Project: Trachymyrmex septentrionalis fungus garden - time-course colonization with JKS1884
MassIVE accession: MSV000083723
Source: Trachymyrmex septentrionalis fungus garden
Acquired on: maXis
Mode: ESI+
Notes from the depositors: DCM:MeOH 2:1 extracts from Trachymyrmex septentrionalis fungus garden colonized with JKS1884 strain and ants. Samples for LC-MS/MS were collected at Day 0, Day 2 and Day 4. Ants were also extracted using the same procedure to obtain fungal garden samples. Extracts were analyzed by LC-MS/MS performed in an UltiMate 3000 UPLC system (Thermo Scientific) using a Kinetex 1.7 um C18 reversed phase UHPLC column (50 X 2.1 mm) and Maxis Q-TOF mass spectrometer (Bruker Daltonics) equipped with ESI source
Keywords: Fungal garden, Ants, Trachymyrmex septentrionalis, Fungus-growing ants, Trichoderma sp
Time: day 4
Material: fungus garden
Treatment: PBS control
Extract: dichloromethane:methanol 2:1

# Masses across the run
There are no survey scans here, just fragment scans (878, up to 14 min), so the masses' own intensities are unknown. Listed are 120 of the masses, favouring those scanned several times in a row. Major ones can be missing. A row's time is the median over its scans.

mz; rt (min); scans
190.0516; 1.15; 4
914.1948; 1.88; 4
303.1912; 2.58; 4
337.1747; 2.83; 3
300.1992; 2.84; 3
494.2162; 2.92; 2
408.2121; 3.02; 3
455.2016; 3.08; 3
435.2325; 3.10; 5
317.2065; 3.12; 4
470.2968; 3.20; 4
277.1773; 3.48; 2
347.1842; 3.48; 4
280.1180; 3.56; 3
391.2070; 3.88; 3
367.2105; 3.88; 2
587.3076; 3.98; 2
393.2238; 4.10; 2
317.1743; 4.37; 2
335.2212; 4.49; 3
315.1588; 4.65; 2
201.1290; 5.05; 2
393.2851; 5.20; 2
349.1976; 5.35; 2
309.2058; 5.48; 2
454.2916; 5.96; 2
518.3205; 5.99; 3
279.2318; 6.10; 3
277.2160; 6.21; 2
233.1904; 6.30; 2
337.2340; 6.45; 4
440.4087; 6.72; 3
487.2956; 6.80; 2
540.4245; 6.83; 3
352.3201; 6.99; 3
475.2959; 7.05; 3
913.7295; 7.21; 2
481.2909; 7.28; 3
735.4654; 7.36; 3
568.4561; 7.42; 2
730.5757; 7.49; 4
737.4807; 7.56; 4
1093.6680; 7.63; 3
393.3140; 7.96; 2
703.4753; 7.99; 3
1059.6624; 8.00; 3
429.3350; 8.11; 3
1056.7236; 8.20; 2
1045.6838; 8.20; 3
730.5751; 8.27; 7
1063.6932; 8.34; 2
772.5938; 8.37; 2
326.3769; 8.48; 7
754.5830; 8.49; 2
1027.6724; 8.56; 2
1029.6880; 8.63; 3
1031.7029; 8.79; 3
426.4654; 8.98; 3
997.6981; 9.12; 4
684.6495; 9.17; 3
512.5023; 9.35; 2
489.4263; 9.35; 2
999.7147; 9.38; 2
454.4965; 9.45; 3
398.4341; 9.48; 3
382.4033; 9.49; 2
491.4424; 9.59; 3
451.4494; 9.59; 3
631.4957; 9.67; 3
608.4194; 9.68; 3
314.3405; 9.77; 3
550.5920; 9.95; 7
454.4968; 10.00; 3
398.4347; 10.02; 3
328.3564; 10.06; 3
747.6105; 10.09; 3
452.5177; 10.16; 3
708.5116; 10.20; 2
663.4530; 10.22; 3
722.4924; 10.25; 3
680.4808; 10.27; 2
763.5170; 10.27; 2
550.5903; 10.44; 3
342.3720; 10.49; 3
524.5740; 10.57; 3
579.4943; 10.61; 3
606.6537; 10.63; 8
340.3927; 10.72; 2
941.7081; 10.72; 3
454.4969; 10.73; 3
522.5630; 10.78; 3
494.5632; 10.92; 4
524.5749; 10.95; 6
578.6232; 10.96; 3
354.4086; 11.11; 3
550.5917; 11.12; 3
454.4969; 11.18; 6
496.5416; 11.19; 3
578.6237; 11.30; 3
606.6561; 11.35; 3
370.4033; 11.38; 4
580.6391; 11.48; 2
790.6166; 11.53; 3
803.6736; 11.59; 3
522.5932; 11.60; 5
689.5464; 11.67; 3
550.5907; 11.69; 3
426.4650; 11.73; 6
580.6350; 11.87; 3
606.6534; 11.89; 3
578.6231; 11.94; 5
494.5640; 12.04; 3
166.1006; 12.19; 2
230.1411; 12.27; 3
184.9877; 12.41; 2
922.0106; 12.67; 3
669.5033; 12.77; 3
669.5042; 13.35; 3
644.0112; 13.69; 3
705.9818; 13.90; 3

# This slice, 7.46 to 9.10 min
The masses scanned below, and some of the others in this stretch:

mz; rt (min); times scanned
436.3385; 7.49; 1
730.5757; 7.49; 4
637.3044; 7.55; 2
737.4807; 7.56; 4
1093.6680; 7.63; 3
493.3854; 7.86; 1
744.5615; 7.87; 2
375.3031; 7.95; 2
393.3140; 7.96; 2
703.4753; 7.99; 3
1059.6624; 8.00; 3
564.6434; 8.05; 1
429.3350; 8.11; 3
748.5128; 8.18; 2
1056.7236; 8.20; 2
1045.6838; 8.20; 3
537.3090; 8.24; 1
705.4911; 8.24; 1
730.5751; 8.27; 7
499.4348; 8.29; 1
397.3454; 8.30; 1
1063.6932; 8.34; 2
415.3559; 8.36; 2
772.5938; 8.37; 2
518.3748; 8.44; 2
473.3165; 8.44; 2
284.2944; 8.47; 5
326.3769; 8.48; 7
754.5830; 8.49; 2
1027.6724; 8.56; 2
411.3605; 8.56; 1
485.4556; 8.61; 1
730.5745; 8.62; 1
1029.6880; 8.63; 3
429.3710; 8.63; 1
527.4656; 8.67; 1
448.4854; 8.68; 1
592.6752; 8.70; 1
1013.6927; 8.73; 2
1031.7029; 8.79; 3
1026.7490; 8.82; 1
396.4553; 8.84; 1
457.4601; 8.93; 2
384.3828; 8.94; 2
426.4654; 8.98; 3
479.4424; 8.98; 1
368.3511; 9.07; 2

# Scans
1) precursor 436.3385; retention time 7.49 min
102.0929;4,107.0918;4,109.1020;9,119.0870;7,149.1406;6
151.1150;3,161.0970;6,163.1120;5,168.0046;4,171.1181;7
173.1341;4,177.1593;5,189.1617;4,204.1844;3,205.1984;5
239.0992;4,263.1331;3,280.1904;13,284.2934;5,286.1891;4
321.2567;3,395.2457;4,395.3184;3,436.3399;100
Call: Composition C24H47NNaO4+; not identified further. Another ion of the same compound would help confirm this. (p = 0.91).
Peak formulas, by exact mass:
436.3399 C24H47NNaO4+ precursor
395.3184 C24H43O4+
280.1904 C14H27NNaO3+
173.1341 C13H17+
171.1181 C13H15+
163.1120 C11H15O+
161.0970 C11H13O+
119.0870 C9H11+
109.1020 C8H13+
102.0929 C5H12NO+

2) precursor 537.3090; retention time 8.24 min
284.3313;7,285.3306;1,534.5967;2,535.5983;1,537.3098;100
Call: Tentative composition C31H47NaO4P+. Another ion of the same compound would help confirm this.

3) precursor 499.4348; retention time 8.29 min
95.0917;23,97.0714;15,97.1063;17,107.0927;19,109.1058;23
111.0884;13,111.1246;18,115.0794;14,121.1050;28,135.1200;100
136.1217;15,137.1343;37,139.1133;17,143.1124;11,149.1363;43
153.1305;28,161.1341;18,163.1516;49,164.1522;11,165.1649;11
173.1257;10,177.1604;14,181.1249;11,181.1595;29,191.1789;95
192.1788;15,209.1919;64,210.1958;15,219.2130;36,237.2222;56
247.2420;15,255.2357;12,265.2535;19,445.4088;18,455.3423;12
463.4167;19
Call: C30H59O5+; most likely C30H58O5 as [M+H]+. No structure assigned. Much of the strong signal is not assigned to this ion.

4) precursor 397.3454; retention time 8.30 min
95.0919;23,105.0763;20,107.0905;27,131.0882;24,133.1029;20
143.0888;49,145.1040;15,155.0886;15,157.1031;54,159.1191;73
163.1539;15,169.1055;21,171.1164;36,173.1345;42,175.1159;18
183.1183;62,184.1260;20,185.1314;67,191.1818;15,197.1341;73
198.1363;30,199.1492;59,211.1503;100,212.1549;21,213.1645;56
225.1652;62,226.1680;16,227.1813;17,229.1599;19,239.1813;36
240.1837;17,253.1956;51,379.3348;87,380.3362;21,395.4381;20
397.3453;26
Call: Composition C28H45O+; not identified further.

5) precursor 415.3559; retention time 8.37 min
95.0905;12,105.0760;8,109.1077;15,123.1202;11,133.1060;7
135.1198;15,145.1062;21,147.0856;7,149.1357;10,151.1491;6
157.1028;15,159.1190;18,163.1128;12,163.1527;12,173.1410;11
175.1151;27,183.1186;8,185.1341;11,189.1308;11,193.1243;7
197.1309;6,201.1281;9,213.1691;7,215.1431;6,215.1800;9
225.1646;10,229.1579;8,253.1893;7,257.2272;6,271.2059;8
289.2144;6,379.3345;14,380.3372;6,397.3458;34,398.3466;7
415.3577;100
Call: Composition C28H47O2+; not identified further. A better scan would help confirm this.

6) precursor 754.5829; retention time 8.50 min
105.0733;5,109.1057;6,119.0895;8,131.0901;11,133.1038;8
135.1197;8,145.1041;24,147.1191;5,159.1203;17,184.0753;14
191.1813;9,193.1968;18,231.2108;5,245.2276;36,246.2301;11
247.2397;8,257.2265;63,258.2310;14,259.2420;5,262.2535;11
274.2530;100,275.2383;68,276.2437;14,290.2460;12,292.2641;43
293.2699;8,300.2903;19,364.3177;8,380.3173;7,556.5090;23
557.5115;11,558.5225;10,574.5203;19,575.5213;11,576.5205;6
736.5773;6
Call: C43H80NO9+; most likely C43H79NO9 as [M+H]+. No structure assigned. (p = 0.98).
Peak formulas, by exact mass:
736.5773 C43H78NO8+ loss of H2O
575.5213 C41H67O+
574.5203 C37H68NO3+
380.3173 C23H42NO3+
300.2903 C18H38NO2+
292.2641 C19H34NO+
275.2383 C19H31O+
274.2530 C19H32N+
262.2535 C18H32N+
259.2420 C19H31+
257.2265 C19H29+
245.2276 C18H29+
231.2108 C17H27+
193.1968 C14H25+
191.1813 C14H23+

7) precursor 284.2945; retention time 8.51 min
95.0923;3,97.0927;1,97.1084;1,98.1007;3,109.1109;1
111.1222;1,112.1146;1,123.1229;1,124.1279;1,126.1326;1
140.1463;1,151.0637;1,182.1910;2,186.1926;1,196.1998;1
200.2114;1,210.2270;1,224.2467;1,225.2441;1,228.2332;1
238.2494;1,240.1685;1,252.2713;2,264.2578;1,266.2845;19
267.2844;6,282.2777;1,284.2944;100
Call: C18H38NO+; most likely C18H37NO as [M+H]+. No structure assigned. A better scan would help confirm this. (p = 0.85).
Peak formulas, by exact mass:
284.2944 C18H38NO+ precursor
266.2845 C18H36N+ loss of H2O
252.2713 C17H34N+ loss of CH4O
182.1910 C12H24N+

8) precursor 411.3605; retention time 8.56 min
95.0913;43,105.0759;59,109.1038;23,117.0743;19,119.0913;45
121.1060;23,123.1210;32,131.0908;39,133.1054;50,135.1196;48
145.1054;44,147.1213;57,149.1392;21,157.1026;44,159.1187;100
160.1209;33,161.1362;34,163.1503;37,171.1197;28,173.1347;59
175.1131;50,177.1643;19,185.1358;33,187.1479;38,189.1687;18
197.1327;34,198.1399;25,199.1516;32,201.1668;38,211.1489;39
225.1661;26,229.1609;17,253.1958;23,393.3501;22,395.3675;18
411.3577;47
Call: Composition C29H47O+; not identified further. A better scan would help confirm this. Much of the strong signal is not assigned to this ion.

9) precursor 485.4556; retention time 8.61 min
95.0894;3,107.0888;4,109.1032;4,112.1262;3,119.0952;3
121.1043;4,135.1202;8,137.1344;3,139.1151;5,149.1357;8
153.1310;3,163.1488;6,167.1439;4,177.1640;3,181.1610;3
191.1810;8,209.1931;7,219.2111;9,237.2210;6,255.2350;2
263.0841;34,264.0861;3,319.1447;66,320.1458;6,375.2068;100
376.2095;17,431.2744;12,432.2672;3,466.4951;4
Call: C30H61O4+; most likely C30H60O4 as [M+H]+. No structure assigned. Much of the strong signal is not assigned to this ion.

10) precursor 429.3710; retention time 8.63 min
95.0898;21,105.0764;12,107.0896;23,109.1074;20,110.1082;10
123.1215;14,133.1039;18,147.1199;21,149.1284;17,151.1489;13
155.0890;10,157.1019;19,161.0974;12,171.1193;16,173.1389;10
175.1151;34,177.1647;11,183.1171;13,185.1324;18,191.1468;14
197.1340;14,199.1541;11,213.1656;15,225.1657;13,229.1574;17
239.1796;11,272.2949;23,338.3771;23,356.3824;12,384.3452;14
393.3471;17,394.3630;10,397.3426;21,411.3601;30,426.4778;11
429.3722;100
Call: Composition C29H49O2+; not identified further. Much of the strong signal is not assigned to this ion.

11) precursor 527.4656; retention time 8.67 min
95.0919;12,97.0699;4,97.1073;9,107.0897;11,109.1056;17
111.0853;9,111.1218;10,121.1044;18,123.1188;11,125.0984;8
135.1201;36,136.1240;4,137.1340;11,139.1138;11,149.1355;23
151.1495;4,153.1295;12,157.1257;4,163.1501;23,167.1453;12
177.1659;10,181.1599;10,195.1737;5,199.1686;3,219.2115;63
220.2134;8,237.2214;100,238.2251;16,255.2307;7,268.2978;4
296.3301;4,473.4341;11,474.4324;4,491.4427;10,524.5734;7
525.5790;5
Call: Tentative composition C32H63O5+. A better scan would help confirm this.

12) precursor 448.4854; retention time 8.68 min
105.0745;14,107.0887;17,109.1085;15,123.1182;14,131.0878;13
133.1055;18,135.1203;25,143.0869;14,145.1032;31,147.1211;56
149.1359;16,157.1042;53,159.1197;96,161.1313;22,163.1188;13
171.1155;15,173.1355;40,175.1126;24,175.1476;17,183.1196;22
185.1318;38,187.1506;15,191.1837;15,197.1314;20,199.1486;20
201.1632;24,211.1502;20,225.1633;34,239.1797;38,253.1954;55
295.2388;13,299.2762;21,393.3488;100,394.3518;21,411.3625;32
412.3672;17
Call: Fragments with one fitting formula: 143.0869 C11H11+, 123.1182 C9H15+.

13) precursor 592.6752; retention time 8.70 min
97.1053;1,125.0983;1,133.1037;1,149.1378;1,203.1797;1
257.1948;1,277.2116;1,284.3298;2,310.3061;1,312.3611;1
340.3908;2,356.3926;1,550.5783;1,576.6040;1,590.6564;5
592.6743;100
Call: Composition C41H86N+; not identified further. A better scan would help confirm this.

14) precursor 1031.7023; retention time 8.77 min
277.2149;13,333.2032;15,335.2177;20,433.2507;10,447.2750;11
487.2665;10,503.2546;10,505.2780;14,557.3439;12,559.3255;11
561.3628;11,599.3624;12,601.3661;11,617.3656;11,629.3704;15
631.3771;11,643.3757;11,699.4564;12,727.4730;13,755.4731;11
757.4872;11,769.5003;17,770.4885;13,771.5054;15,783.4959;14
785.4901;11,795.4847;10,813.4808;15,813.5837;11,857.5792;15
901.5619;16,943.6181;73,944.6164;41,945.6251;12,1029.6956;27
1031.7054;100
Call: [M+Na]+ of C61H101O9P; a weak lead is mannosyl undecaprenyl phosphate, CC(C)=CCCC(C)=CCCC(C)=CCCC(C)=CCCC(C)=CCCC(C)=CCCC(C)=CCCC(C)=CCCC(C)=CCCC(C)=CCCC(C)=CCOP(=O)(O)OC1OC(CO)C(O)C(O)C1O or something close to it. Another ion of the same compound would help confirm this. (p = 0.65).
Peak formulas, by exact mass:
1031.7054 C61H101NaO9P+ precursor
943.6181 C56H89NaO8P+ loss of C5H12O
857.5792 C50H82O9P+
785.4901 C47H71NaO6P+
757.4872 C44H70O8P+
755.4731 C44H68O8P+
333.2032 C18H30NaO4+
277.2149 C16H30NaO2+

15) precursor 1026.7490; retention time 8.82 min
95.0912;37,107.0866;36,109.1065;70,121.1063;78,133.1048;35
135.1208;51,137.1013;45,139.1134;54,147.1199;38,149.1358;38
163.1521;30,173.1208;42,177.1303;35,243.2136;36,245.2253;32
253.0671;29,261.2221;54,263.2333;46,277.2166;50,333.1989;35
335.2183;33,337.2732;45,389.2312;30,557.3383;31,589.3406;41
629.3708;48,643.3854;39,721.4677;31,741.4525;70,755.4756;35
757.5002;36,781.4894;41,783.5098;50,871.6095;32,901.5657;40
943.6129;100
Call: Elutes with scan 14, and together they fit one molecule, C61H101O9P, as [M+Na]+ there and [M+NH4]+ here. So this ion is probably C61H105NO9P+.

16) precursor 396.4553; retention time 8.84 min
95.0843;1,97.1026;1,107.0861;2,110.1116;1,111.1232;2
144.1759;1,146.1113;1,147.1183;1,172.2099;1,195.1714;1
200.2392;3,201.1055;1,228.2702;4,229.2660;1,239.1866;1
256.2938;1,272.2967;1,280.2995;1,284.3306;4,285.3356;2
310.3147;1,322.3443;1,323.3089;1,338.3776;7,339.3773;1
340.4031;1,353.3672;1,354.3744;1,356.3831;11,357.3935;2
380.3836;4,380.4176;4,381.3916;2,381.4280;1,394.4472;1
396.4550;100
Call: Fragments with one fitting formula: 147.1183 C11H15+, 144.1759 C9H22N+, 107.0861 C8H11+, 97.1026 C7H13+.

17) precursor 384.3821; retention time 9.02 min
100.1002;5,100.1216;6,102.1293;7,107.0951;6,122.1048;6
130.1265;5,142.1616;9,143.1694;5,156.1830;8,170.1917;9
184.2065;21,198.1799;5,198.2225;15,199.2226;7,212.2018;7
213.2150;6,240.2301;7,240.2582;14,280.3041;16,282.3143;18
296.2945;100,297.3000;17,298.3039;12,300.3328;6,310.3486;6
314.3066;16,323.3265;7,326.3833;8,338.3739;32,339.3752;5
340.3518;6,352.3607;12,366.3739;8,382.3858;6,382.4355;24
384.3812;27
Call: Composition C24H50NO2+; not identified further. (p = 0.93).
Ranked candidates for C24H49NO2 [M+H]+:
19-(pentylamino)nonadecanoic acid, CCCCCNCCCCCCCCCCCCCCCCCCC(=O)O (0.10)
none of these (0.90)
Peak formulas, by exact mass:
384.3812 C24H50NO2+ precursor
366.3739 C24H48NO+ loss of H2O
352.3607 C23H46NO+ loss of CH4O
314.3066 C19H40NO2+ loss of C5H10
310.3486 C21H44N+ loss of C3H6O2
296.2945 C19H38NO+ loss of C5H12O
212.2018 C13H26NO+
198.2225 C13H28N+
184.2065 C12H26N+
170.1917 C11H24N+
102.1293 C6H16N+

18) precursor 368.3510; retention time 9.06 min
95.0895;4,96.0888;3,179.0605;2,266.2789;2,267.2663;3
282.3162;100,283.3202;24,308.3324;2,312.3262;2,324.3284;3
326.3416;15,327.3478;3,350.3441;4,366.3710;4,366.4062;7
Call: Composition C23H46NO2+; not identified further. (p = 0.99).
Peak formulas, by exact mass:
350.3441 C23H44NO+ loss of H2O
326.3416 C21H44NO+ loss of C2H2O
282.3162 C19H40N+ loss of C4H6O2

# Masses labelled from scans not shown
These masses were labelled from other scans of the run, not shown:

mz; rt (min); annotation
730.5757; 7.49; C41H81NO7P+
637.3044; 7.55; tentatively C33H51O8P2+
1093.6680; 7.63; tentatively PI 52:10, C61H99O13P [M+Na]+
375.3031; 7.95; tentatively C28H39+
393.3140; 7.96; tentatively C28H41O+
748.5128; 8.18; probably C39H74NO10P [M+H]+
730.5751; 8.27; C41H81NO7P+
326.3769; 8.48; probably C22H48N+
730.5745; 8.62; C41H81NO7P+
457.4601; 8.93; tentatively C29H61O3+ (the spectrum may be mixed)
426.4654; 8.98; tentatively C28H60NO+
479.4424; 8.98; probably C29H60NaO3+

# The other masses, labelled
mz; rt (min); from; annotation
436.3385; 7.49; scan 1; probably C24H47NNaO4+
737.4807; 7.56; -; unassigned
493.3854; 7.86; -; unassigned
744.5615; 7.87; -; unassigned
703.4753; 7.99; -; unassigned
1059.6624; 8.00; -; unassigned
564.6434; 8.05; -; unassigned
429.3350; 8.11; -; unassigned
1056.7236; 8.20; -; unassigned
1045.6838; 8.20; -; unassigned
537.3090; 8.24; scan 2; tentatively C31H47NaO4P+
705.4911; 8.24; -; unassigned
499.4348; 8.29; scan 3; probably C30H58O5 [M+H]+ (the spectrum may be mixed)
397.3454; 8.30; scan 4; probably C28H45O+
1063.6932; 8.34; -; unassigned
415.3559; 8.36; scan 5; probably C28H47O2+
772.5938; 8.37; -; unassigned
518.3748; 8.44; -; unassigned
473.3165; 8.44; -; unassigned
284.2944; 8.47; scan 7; probably C18H37NO [M+H]+
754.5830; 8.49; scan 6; probably C43H79NO9 [M+H]+
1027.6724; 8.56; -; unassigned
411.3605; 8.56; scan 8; probably C29H47O+ (the spectrum may be mixed)
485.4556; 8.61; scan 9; probably C30H60O4 [M+H]+ (the spectrum may be mixed)
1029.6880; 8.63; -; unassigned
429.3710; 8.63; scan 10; probably C29H49O2+ (the spectrum may be mixed)
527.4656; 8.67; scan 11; tentatively C32H63O5+
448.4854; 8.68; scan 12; unassigned
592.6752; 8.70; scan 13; probably C41H86N+
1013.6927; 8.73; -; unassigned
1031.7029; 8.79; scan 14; tentatively mannosyl undecaprenyl phosphate or an isomer, C61H101O9P [M+Na]+
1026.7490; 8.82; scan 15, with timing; probably [M+NH4]+ of the molecule that gives 1031.7029 (tentatively mannosyl undecaprenyl phosphate or an isomer)
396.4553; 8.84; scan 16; unassigned
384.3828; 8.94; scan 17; C24H50NO2+
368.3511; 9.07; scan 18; C23H46NO2+

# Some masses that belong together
- At 8.79 min, 2 masses probably come from one molecule, tentatively mannosyl undecaprenyl phosphate or an isomer (C61H101O9P): 1031.7029 [M+Na]+ and 1026.7490 [M+NH4]+.